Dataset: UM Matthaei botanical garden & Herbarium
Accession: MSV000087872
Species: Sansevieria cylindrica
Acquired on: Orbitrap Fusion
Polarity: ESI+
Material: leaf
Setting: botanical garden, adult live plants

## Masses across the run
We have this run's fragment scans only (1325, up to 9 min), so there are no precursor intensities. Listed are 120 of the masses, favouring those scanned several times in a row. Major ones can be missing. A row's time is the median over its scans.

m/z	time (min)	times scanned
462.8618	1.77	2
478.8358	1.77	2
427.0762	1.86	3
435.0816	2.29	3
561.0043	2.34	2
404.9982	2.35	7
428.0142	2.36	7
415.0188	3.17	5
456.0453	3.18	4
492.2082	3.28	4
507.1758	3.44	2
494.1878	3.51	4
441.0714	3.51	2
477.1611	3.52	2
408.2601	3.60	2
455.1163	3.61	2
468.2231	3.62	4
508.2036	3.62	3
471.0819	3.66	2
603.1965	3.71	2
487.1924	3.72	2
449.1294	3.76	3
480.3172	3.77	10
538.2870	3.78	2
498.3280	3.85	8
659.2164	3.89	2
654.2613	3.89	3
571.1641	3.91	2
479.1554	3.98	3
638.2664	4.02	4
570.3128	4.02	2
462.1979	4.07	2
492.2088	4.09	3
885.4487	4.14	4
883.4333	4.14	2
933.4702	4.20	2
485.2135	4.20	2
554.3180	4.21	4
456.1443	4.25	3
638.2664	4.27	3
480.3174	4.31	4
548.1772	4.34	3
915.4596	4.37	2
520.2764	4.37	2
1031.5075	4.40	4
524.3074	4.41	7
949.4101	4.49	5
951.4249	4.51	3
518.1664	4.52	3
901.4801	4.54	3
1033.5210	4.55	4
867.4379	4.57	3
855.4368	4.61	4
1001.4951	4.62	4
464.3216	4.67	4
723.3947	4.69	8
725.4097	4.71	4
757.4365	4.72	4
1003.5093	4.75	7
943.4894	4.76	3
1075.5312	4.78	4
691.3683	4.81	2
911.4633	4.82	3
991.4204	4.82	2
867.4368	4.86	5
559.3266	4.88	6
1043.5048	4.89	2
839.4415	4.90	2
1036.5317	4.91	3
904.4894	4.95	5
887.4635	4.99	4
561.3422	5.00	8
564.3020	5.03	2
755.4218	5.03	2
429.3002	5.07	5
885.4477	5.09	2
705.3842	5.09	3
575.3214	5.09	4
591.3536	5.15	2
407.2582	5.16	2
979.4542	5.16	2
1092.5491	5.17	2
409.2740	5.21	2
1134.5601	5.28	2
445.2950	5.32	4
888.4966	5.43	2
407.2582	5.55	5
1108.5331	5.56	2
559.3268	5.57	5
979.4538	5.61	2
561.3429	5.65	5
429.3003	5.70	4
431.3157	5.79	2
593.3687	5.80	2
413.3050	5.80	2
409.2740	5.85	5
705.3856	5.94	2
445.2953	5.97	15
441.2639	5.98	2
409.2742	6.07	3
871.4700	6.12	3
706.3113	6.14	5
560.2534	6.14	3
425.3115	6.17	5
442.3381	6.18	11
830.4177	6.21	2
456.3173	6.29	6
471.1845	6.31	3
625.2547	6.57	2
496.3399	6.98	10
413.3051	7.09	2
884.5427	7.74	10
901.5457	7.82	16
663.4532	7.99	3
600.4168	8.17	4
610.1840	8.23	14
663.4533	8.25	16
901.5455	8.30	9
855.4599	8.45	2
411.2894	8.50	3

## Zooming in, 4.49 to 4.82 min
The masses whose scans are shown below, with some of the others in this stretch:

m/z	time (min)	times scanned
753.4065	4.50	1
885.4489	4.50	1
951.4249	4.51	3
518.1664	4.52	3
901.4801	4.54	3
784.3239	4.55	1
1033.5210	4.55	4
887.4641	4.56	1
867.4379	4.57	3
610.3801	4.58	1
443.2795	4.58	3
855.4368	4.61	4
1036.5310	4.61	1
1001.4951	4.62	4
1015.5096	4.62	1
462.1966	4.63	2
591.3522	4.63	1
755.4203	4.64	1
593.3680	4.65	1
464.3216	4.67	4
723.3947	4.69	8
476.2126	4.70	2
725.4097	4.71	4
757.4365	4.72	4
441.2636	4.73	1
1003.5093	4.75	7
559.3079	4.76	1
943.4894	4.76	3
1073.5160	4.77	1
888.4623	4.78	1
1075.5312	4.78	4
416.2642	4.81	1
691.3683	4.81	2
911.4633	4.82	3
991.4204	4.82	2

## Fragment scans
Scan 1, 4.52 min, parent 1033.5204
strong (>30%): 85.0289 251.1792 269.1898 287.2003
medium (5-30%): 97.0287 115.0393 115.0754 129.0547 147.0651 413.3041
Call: The ion is C50H81O22+. (p = 1.00). Likely class: Steroids and steroid derivatives.
Annotated peaks: 413.3041: C27H41O3+; 287.2003: C19H27O2+; 269.1898: C19H25O+; 251.1792: C19H23+; 147.0651: C6H11O4+; 129.0547: C6H9O3+; 115.0754: C6H11O2+; 115.0393: C5H7O3+; 97.0287: C5H5O2+; 85.0289: C4H5O2+

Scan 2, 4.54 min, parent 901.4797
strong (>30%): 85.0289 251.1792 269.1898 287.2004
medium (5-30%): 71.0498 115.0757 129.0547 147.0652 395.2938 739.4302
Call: Likely formula C45H72O18 ([M+H]+, ion C45H73O18+). (p = 0.85). Likely class: Steroids and steroid derivatives.
Annotated peaks: 395.2938: C27H39O2+; 287.2004: C19H27O2+; 269.1898: C19H25O+; 251.1792: C19H23+; 147.0652: C6H11O4+; 129.0547: C6H9O3+; 115.0757: C6H11O2+; 85.0289: C4H5O2+; 71.0498: C4H7O+

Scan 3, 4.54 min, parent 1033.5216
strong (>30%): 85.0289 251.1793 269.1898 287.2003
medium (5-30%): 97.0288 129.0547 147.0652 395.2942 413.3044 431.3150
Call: The ion is C50H81O22+. (p = 1.00). Likely class: Steroids and steroid derivatives.
Annotated peaks: 431.3150: C27H43O4+; 413.3044: C27H41O3+; 395.2942: C27H39O2+; 287.2003: C19H27O2+; 269.1898: C19H25O+; 251.1793: C19H23+; 147.0652: C6H11O4+; 129.0547: C6H9O3+; 97.0288: C5H5O2+; 85.0289: C4H5O2+

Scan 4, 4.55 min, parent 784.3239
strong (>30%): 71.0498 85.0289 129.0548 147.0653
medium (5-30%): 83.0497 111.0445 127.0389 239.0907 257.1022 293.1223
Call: Ion formula probably C33H54NO20+. (p = 0.57).
Annotated peaks: 293.1223: C12H21O8+; 257.1022: C12H17O6+; 239.0907: C12H15O5+; 147.0653: C6H11O4+; 129.0548: C6H9O3+; 127.0389: C6H7O3+; 111.0445: C6H7O2+; 85.0289: C4H5O2+; 83.0497: C5H7O+; 71.0498: C4H7O+

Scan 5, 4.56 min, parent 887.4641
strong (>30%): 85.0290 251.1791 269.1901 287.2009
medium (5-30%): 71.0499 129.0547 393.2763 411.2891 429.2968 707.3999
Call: Likely formula C44H70O18 ([M+H]+, ion C44H71O18+). (p = 0.95). Likely class: Steroids and steroid derivatives.
Annotated peaks: 707.3999: C38H59O12+; 411.2891: C27H39O3+; 287.2009: C19H27O2+; 269.1901: C19H25O+; 251.1791: C19H23+; 129.0547: C6H9O3+; 85.0290: C4H5O2+; 71.0499: C4H7O+

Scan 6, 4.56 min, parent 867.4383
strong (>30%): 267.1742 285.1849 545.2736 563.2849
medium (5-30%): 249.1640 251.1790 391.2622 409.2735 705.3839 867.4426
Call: The ion is C44H67O17+. (p = 0.94). Likely class: Steroids and steroid derivatives.
Annotated peaks: 867.4426: C44H67O17+ precursor; 705.3839: C38H57O12+; 563.2849: C30H43O10+; 545.2736: C30H41O9+; 409.2735: C27H37O3+; 391.2622: C27H35O2+; 285.1849: C19H25O2+; 267.1742: C19H23O+; 251.1790: C19H23+; 249.1640: C19H21+

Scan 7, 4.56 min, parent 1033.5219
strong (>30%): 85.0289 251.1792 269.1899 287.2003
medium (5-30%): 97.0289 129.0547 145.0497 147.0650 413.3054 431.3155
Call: The ion is C50H81O22+. (p = 1.00). Likely class: Steroids and steroid derivatives.
Annotated peaks: 431.3155: C27H43O4+; 413.3054: C27H41O3+; 287.2003: C19H27O2+; 269.1899: C19H25O+; 251.1792: C19H23+; 147.0650: C6H11O4+; 145.0497: C6H9O4+; 129.0547: C6H9O3+; 97.0289: C5H5O2+; 85.0289: C4H5O2+

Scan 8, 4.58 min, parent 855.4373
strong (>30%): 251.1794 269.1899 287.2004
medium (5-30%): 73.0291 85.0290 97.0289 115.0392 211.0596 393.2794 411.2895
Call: The ion is C43H67O17+. (p = 0.95). Likely class: Steroids and steroid derivatives.
Annotated peaks: 411.2895: C27H39O3+; 393.2794: C27H37O2+; 287.2004: C19H27O2+; 269.1899: C19H25O+; 251.1794: C19H23+; 211.0596: C10H11O5+; 115.0392: C5H7O3+; 97.0289: C5H5O2+; 85.0290: C4H5O2+; 73.0291: C3H5O2+

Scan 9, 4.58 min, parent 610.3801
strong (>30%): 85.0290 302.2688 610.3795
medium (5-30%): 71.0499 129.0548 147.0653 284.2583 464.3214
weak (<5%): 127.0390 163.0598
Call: Ion formula probably C29H56NO12+. (p = 0.69).
Annotated peaks: 610.3795: C29H56NO12+ precursor; 464.3214: C23H46NO8+; 302.2688: C17H36NO3+; 284.2583: C17H34NO2+; 147.0653: C6H11O4+; 129.0548: C6H9O3+; 85.0290: C4H5O2+; 71.0499: C4H7O+

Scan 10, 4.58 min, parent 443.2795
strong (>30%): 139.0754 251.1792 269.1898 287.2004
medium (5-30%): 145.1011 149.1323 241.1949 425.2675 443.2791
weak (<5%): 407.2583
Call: The ion is C27H39O5+. (p = 1.00).
Annotated peaks: 443.2791: C27H39O5+ precursor; 425.2675: C27H37O4+ loss of H2O; 407.2583: C27H35O3+ loss of 2 H2O; 287.2004: C19H27O2+; 269.1898: C19H25O+; 251.1792: C19H23+; 241.1949: C18H25+; 149.1323: C11H17+; 145.1011: C11H13+; 139.0754: C8H11O2+

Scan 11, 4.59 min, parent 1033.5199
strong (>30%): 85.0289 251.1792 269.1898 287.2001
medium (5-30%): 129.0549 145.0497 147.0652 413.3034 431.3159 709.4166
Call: The ion is C50H81O22+. (p = 1.00). Likely class: Steroids and steroid derivatives.
Annotated peaks: 709.4166: C38H61O12+; 431.3159: C27H43O4+; 413.3034: C27H41O3+; 287.2001: C19H27O2+; 269.1898: C19H25O+; 251.1792: C19H23+; 147.0652: C6H11O4+; 145.0497: C6H9O4+; 129.0549: C6H9O3+; 85.0289: C4H5O2+

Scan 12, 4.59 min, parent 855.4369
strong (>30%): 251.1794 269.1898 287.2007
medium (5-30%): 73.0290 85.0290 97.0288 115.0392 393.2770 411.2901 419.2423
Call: The ion is C43H67O17+. (p = 0.95). Likely class: Steroids and steroid derivatives.
Annotated peaks: 419.2423: C24H35O6+; 411.2901: C27H39O3+; 393.2770: C27H37O2+; 287.2007: C19H27O2+; 269.1898: C19H25O+; 251.1794: C19H23+; 115.0392: C5H7O3+; 97.0288: C5H5O2+; 85.0290: C4H5O2+; 73.0290: C3H5O2+

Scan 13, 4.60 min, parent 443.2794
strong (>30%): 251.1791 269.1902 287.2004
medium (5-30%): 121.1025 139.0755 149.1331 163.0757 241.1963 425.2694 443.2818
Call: The ion is C27H39O5+. (p = 1.00).
Annotated peaks: 443.2818: C27H39O5+ precursor; 425.2694: C27H37O4+ loss of H2O; 287.2004: C19H27O2+; 269.1902: C19H25O+; 251.1791: C19H23+; 241.1963: C18H25+; 163.0757: C10H11O2+; 149.1331: C11H17+; 139.0755: C8H11O2+

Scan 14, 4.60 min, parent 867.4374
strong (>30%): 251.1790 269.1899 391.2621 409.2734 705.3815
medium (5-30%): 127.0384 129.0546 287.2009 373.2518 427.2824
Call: The ion is C44H67O17+. (p = 0.99). Likely class: Steroids and steroid derivatives.
Annotated peaks: 705.3815: C38H57O12+; 427.2824: C27H39O4+; 409.2734: C27H37O3+; 391.2621: C27H35O2+; 373.2518: C27H33O+; 287.2009: C19H27O2+; 269.1899: C19H25O+; 251.1790: C19H23+; 129.0546: C6H9O3+; 127.0384: C6H7O3+

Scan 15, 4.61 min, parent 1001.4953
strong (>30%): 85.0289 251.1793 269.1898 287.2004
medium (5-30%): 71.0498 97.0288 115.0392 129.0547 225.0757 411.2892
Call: The ion is C49H77O21+. (p = 0.93). Likely class: Steroids and steroid derivatives.
Annotated peaks: 411.2892: C27H39O3+; 287.2004: C19H27O2+; 269.1898: C19H25O+; 251.1793: C19H23+; 225.0757: C11H13O5+; 129.0547: C6H9O3+; 115.0392: C5H7O3+; 97.0288: C5H5O2+; 85.0289: C4H5O2+; 71.0498: C4H7O+

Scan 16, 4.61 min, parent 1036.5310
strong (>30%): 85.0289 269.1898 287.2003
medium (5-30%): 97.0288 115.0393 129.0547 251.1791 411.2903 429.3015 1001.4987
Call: Tentatively C=C(CCC1(O)OC2CC3C4CC=C5CC(O)CC(OC6OCC(O)C(OC7OCC(O)C(O)C7O)C6OC6OC(C)C(O)C(O)C6O)C5(C)C4CCC3(C)C2C1C)COC1OC(CO)C(O)C(O)C1O or a related isomer (C49H78O22, [M+NH4]+). (p = 0.51). Likely class: Steroids and steroid derivatives.
Annotated peaks: 1001.4987: C49H77O21+ loss of H2O + NH3; 429.3015: C27H41O4+; 411.2903: C27H39O3+; 287.2003: C19H27O2+; 269.1898: C19H25O+; 251.1791: C19H23+; 129.0547: C6H9O3+; 115.0393: C5H7O3+; 97.0288: C5H5O2+; 85.0289: C4H5O2+

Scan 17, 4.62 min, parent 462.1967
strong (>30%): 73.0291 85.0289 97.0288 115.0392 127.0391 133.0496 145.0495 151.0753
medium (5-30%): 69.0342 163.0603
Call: Tentatively C=CCc1ccc(O)c(OC2OC(COC3OCC(O)C(O)C3O)C(O)C(O)C2O)c1 or a related isomer (C20H28O11, [M+NH4]+). (p = 0.51). Likely class: Organooxygen compounds.
Annotated peaks: 163.0603: C6H11O5+; 151.0753: C9H11O2+; 145.0495: C6H9O4+; 133.0496: C5H9O4+; 127.0391: C6H7O3+; 115.0392: C5H7O3+; 97.0288: C5H5O2+; 85.0289: C4H5O2+; 73.0291: C3H5O2+; 69.0342: C4H5O+
Ranked candidates for C20H28O11 [M+NH4]+: 0.11 Forsythenside L, C=CCc1ccc(OC2OC(COC3OCC(O)C(O)C3O)C(O)C(O)C2O)c(O)c1; 0.11 C=CCc1ccc(O)c(OC2OC(COC3OCC(O)C(O)C3O)C(O)C(O)C2O)c1; 0.78 not listed

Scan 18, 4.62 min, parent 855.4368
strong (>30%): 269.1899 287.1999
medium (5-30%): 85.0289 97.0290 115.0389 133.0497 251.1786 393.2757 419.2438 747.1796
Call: The ion is C43H67O17+. (p = 0.95). Likely class: Steroids and steroid derivatives.
Annotated peaks: 419.2438: C24H35O6+; 287.1999: C19H27O2+; 269.1899: C19H25O+; 251.1786: C19H23+; 133.0497: C5H9O4+; 115.0389: C5H7O3+; 97.0290: C5H5O2+; 85.0289: C4H5O2+

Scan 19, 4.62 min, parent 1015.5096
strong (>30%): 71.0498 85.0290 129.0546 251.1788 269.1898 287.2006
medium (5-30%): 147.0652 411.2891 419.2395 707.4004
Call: The ion is C50H79O21+. (p = 0.97). Likely class: Steroids and steroid derivatives.
Annotated peaks: 707.4004: C38H59O12+; 419.2395: C31H31O+; 411.2891: C27H39O3+; 287.2006: C19H27O2+; 269.1898: C19H25O+; 251.1788: C19H23+; 147.0652: C6H11O4+; 129.0546: C6H9O3+; 85.0290: C4H5O2+; 71.0498: C4H7O+

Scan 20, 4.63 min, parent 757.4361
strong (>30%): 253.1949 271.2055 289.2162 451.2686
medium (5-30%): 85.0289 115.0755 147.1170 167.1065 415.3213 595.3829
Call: Likely formula C39H64O14 ([M+H]+, ion C39H65O14+). (p = 0.95). Likely class: Steroids and steroid derivatives.
Annotated peaks: 595.3829: C33H55O9+; 451.2686: C25H39O7+; 415.3213: C27H43O3+; 289.2162: C19H29O2+; 271.2055: C19H27O+; 253.1949: C19H25+; 167.1065: C10H15O2+; 147.1170: C11H15+; 115.0755: C6H11O2+; 85.0289: C4H5O2+

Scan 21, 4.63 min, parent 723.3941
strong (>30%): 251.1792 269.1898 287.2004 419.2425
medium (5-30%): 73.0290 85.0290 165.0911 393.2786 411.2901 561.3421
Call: Likely formula C38H58O13 ([M+H]+, ion C38H59O13+). (p = 0.84). Likely class: Steroids and steroid derivatives.
Annotated peaks: 561.3421: C32H49O8+; 419.2425: C24H35O6+; 411.2901: C27H39O3+; 393.2786: C27H37O2+; 287.2004: C19H27O2+; 269.1898: C19H25O+; 251.1792: C19H23+; 165.0911: C10H13O2+; 85.0290: C4H5O2+; 73.0290: C3H5O2+

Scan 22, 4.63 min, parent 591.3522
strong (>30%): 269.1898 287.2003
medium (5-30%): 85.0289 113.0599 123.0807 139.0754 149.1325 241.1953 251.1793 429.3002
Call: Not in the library, but it fragments like (1beta,3beta,9xi,11alpha,14xi)-1,3,11-Trihydroxyfurosta-5,20(22),25-trien-27-yl beta-D-glucopyranoside (C=C(CCC1=C(C)C2C(CC3C4CC=C5CC(O)CC(O)C5(C)C4C(O)CC32C)O1)COC1OC(CO)C(O)C(O)C1O) offset by -15.9949 = -O. Ion C33H51O9+, neutral C33H50O9. The link is tentative.
Annotated peaks: 429.3002: C27H41O4+; 287.2003: C19H27O2+; 269.1898: C19H25O+; 251.1793: C19H23+; 139.0754: C8H11O2+; 123.0807: C8H11O+; 113.0599: C6H9O2+; 85.0289: C4H5O2+

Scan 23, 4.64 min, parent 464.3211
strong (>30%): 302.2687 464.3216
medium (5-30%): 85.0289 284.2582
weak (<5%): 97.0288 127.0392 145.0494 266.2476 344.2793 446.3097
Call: Likely formula C23H45NO8 ([M+H]+, ion C23H46NO8+). (p = 0.89).
Annotated peaks: 464.3216: C23H46NO8+ precursor; 302.2687: C17H36NO3+; 284.2582: C17H34NO2+; 85.0289: C4H5O2+

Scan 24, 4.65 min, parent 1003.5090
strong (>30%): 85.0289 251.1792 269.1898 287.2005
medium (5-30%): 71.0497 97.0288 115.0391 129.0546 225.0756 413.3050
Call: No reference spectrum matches. No formula scored well. Low-mass fragments fit 115.0391 C5H7O3+, 97.0288 C5H5O2+, 85.0289 C4H5O2+, 71.0497 C4H7O+.

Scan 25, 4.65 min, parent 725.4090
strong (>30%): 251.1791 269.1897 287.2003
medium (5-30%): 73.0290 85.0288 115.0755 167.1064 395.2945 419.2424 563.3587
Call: Tentatively CC1CCC2(OC1)OC1CC3C4CC=C5CC(O)CC(OC6OCC(O)C(O)C6OC6OC(CO)C(O)C(O)C6O)C5(C)C4CCC3(C)C1C2C or a related isomer (C38H60O13, [M+H]+). (p = 0.51). Likely class: Steroids and steroid derivatives.
Annotated peaks: 563.3587: C32H51O8+; 419.2424: C24H35O6+; 395.2945: C27H39O2+; 287.2003: C19H27O2+; 269.1897: C19H25O+; 251.1791: C19H23+; 167.1064: C10H15O2+; 115.0755: C6H11O2+; 85.0288: C4H5O2+; 73.0290: C3H5O2+

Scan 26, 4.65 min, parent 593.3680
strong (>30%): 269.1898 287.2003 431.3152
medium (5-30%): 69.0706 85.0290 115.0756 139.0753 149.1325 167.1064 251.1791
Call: Likely formula C33H52O9 ([M+H]+, ion C33H53O9+). (p = 0.74). Likely class: Steroids and steroid derivatives.
Annotated peaks: 431.3152: C27H43O4+; 287.2003: C19H27O2+; 269.1898: C19H25O+; 251.1791: C19H23+; 167.1064: C10H15O2+; 149.1325: C11H17+; 139.0753: C8H11O2+; 115.0756: C6H11O2+; 85.0290: C4H5O2+; 69.0706: C5H9+

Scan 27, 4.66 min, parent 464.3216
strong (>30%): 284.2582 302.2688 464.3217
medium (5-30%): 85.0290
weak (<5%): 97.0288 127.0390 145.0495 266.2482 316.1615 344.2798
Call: The ion is C23H46NO8+. (p = 0.97).
Annotated peaks: 464.3217: C23H46NO8+ precursor; 302.2688: C17H36NO3+; 284.2582: C17H34NO2+; 85.0290: C4H5O2+

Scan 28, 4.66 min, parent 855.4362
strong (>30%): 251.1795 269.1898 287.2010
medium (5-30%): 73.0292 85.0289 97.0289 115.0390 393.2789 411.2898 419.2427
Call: The ion is C43H67O17+. (p = 0.95). Likely class: Steroids and steroid derivatives.
Annotated peaks: 419.2427: C24H35O6+; 411.2898: C27H39O3+; 393.2789: C27H37O2+; 287.2010: C19H27O2+; 269.1898: C19H25O+; 251.1795: C19H23+; 115.0390: C5H7O3+; 97.0289: C5H5O2+; 85.0289: C4H5O2+; 73.0292: C3H5O2+

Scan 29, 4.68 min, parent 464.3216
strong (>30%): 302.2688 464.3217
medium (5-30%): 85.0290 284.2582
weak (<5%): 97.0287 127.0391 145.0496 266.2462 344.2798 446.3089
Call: Likely formula C23H45NO8 ([M+H]+, ion C23H46NO8+). (p = 0.89).
Annotated peaks: 464.3217: C23H46NO8+ precursor; 302.2688: C17H36NO3+; 284.2582: C17H34NO2+; 85.0290: C4H5O2+

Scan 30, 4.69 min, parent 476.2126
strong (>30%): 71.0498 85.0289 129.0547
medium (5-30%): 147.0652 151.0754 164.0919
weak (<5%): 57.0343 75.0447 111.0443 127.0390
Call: Tentatively C=CCc1ccc(OC2OC(COC3OC(C)C(O)C(O)C3O)C(O)C(O)C2O)c(O)c1 or a related isomer (C21H30O11, [M+NH4]+). (p = 0.53). Likely class: Organooxygen compounds.
Annotated peaks: 164.0919: C6H14NO4+; 151.0754: C9H11O2+; 147.0652: C6H11O4+; 129.0547: C6H9O3+; 127.0390: C6H7O3+; 111.0443: C6H7O2+; 85.0289: C4H5O2+; 75.0447: C3H7O2+; 71.0498: C4H7O+; 57.0343: C3H5O+
Ranked candidates for C21H30O11 [M+NH4]+: 0.11 C=CCc1ccc(OC2OC(COC3OC(C)C(O)C(O)C3O)C(O)C(O)C2O)c(O)c1; 0.07 C=CCc1ccc(O)c(OC2OC(COC3OC(C)C(O)C(O)C3O)C(O)C(O)C2O)c1; 0.82 not listed

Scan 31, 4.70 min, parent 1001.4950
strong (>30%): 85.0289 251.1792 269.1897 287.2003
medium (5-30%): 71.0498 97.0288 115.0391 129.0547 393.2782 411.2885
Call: Elutes with scan 16, and the two masses fit one molecule, C49H78O22, as [M+NH4]+ there and [M+H-H2O]+ here. So this ion is probably C49H77O21+.
Annotated peaks: 411.2885: C27H39O3+; 393.2782: C27H37O2+; 287.2003: C19H27O2+; 269.1897: C19H25O+; 251.1792: C19H23+; 129.0547: C6H9O3+; 115.0391: C5H7O3+; 97.0288: C5H5O2+; 85.0289: C4H5O2+; 71.0498: C4H7O+

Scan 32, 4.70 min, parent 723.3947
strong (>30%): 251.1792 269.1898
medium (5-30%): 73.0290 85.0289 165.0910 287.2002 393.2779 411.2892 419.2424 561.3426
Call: Likely formula C38H58O13 ([M+H]+, ion C38H59O13+). (p = 0.84). Likely class: Steroids and steroid derivatives.
Annotated peaks: 561.3426: C32H49O8+; 419.2424: C24H35O6+; 411.2892: C27H39O3+; 393.2779: C27H37O2+; 287.2002: C19H27O2+; 269.1898: C19H25O+; 251.1792: C19H23+; 165.0910: C10H13O2+; 85.0289: C4H5O2+; 73.0290: C3H5O2+

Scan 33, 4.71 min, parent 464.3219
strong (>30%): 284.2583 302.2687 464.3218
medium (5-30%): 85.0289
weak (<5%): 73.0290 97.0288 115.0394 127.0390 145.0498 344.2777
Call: The ion is C23H46NO8+. (p = 0.97).
Annotated peaks: 464.3218: C23H46NO8+ precursor; 302.2687: C17H36NO3+; 284.2583: C17H34NO2+; 85.0289: C4H5O2+

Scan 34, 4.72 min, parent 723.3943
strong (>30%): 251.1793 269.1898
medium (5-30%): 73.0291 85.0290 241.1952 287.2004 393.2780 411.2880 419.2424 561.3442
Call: Likely formula C38H58O13 ([M+H]+, ion C38H59O13+). (p = 0.84). Likely class: Steroids and steroid derivatives.
Annotated peaks: 561.3442: C32H49O8+; 419.2424: C24H35O6+; 411.2880: C27H39O3+; 393.2780: C27H37O2+; 287.2004: C19H27O2+; 269.1898: C19H25O+; 251.1793: C19H23+; 241.1952: C18H25+; 85.0290: C4H5O2+; 73.0291: C3H5O2+

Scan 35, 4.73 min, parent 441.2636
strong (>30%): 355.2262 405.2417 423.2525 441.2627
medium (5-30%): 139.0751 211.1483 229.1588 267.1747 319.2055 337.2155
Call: The ion is C27H37O5+. (p = 0.96).
Annotated peaks: 441.2627: C27H37O5+ precursor; 423.2525: C27H35O4+ loss of H2O; 405.2417: C27H33O3+ loss of 2 H2O; 355.2262: C23H31O3+ loss of C4H6O2; 337.2155: C23H29O2+; 319.2055: C23H27O+; 267.1747: C19H23O+; 229.1588: C16H21O+; 211.1483: C16H19+; 139.0751: C8H11O2+

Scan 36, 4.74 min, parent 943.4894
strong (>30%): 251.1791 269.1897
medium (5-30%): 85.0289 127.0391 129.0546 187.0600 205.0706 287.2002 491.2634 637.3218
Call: Likely formula C47H74O19 ([M+H]+, ion C47H75O19+). (p = 0.97). Likely class: Steroids and steroid derivatives.
Annotated peaks: 637.3218: C33H49O12+; 491.2634: C27H39O8+; 287.2002: C19H27O2+; 269.1897: C19H25O+; 251.1791: C19H23+; 205.0706: C8H13O6+; 187.0600: C8H11O5+; 129.0546: C6H9O3+; 127.0391: C6H7O3+; 85.0289: C4H5O2+

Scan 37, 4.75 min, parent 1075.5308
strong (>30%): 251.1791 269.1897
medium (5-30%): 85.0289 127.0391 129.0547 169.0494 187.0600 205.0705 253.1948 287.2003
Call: Likely formula C52H82O23 ([M+H]+, ion C52H83O23+). (p = 0.88). Likely class: Steroids and steroid derivatives.
Annotated peaks: 287.2003: C19H27O2+; 269.1897: C19H25O+; 253.1948: C19H25+; 251.1791: C19H23+; 205.0705: C8H13O6+; 187.0600: C8H11O5+; 169.0494: C8H9O4+; 129.0547: C6H9O3+; 127.0391: C6H7O3+; 85.0289: C4H5O2+

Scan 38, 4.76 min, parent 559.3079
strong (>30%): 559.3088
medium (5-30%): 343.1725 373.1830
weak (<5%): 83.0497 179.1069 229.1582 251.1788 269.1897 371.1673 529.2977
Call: Ion formula probably C26H48NaO11+. (p = 0.61).
Annotated peaks: 559.3088: C26H48NaO11+ precursor; 529.2977: C25H46NaO10+ loss of CH2O; 373.1830: C16H30NaO8+; 371.1673: C16H28NaO8+; 343.1725: C15H28NaO7+; 269.1897: C19H25O+; 251.1788: C19H23+; 229.1582: C16H21O+; 179.1069: C11H15O2+; 83.0497: C5H7O+

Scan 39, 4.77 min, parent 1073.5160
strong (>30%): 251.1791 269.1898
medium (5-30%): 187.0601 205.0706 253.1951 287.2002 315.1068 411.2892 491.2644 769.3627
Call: Likely formula C52H80O23 ([M+H]+, ion C52H81O23+). (p = 0.74). Likely class: Steroids and steroid derivatives.
Annotated peaks: 769.3627: C38H57O16+; 491.2644: C27H39O8+; 411.2892: C27H39O3+; 315.1068: C14H19O8+; 287.2002: C19H27O2+; 269.1898: C19H25O+; 253.1951: C19H25+; 251.1791: C19H23+; 205.0706: C8H13O6+; 187.0601: C8H11O5+

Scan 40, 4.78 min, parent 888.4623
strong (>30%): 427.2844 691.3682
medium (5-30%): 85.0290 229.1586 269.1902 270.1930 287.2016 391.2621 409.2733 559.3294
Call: Likely formula C44H70O18 ([M+H]+, ion C44H71O18+). What was isolated is the M+1 isotope of that ion. (p = 0.73)

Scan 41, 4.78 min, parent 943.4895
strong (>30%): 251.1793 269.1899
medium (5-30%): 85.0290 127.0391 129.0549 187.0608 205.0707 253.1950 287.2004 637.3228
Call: Likely formula C47H74O19 ([M+H]+, ion C47H75O19+). (p = 0.97). Likely class: Steroids and steroid derivatives.
Annotated peaks: 637.3228: C33H49O12+; 287.2004: C19H27O2+; 269.1899: C19H25O+; 253.1950: C19H25+; 251.1793: C19H23+; 205.0707: C8H13O6+; 187.0608: C8H11O5+; 129.0549: C6H9O3+; 127.0391: C6H7O3+; 85.0290: C4H5O2+

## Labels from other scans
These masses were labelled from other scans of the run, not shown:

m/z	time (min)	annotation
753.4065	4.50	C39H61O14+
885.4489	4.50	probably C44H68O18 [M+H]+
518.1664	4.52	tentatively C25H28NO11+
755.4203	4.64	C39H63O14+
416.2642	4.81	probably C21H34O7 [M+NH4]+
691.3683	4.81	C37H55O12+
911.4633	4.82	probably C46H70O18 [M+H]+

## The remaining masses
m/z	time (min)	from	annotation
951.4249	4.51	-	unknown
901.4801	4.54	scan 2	probably C45H72O18 [M+H]+
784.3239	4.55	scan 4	tentatively C33H54NO20+
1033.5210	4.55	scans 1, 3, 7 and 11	C50H81O22+
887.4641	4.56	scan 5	probably C44H70O18 [M+H]+
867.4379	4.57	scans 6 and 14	C44H67O17+
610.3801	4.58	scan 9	tentatively C29H56NO12+
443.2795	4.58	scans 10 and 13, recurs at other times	C27H39O5+ (perhaps background, or a peak's tail)
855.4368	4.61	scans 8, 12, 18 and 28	C43H67O17+
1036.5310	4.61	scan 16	tentatively C=C(CCC1(O)OC2CC3C4CC=C5CC(O)CC(OC6OCC(O)C(OC7OCC(O)C(O)C7O)C6OC6OC(C)C(O)C(O)C6O)C5(C)C4CCC3(C)C2C1C)COC1OC(CO)C(O)C(O)C1O or an isomer, C49H78O22 [M+NH4]+
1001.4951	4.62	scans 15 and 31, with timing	probably [M+H-H2O]+ of the molecule that gives 1036.5310 (C49H78O22)
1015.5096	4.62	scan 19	C50H79O21+
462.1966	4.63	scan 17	tentatively C=CCc1ccc(O)c(OC2OC(COC3OCC(O)C(O)C3O)C(O)C(O)C2O)c1 or an isomer, C20H28O11 [M+NH4]+
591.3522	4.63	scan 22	C33H51O9+
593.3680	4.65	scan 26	probably C33H52O9 [M+H]+
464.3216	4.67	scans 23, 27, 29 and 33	probably C23H45NO8 [M+H]+
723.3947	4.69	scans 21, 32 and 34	probably C38H58O13 [M+H]+
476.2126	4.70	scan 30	tentatively C=CCc1ccc(OC2OC(COC3OC(C)C(O)C(O)C3O)C(O)C(O)C2O)c(O)c1 or an isomer, C21H30O11 [M+NH4]+
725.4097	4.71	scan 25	tentatively CC1CCC2(OC1)OC1CC3C4CC=C5CC(O)CC(OC6OCC(O)C(O)C6OC6OC(CO)C(O)C(O)C6O)C5(C)C4CCC3(C)C1C2C or an isomer, C38H60O13 [M+H]+
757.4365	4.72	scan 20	probably C39H64O14 [M+H]+
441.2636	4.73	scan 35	C27H37O5+
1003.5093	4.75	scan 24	unknown
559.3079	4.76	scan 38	tentatively C26H48NaO11+
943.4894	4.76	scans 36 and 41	probably C47H74O19 [M+H]+
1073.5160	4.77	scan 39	probably C52H80O23 [M+H]+
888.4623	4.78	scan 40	perhaps an isotope peak of C44H71O18+
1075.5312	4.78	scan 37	probably C52H82O23 [M+H]+
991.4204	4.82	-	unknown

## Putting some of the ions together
- At 4.61 min, 2 masses probably come from one molecule, tentatively C=C(CCC1(O)OC2CC3C4CC=C5CC(O)CC(OC6OCC(O)C(OC7OCC(O)C(O)C7O)C6OC6OC(C)C(O)C(O)C6O)C5(C)C4CCC3(C)C2C1C)COC1OC(CO)C(O)C(O)C1O or an isomer (C49H78O22): 1036.5310 [M+NH4]+ and 1001.4951 [M+H-H2O]+.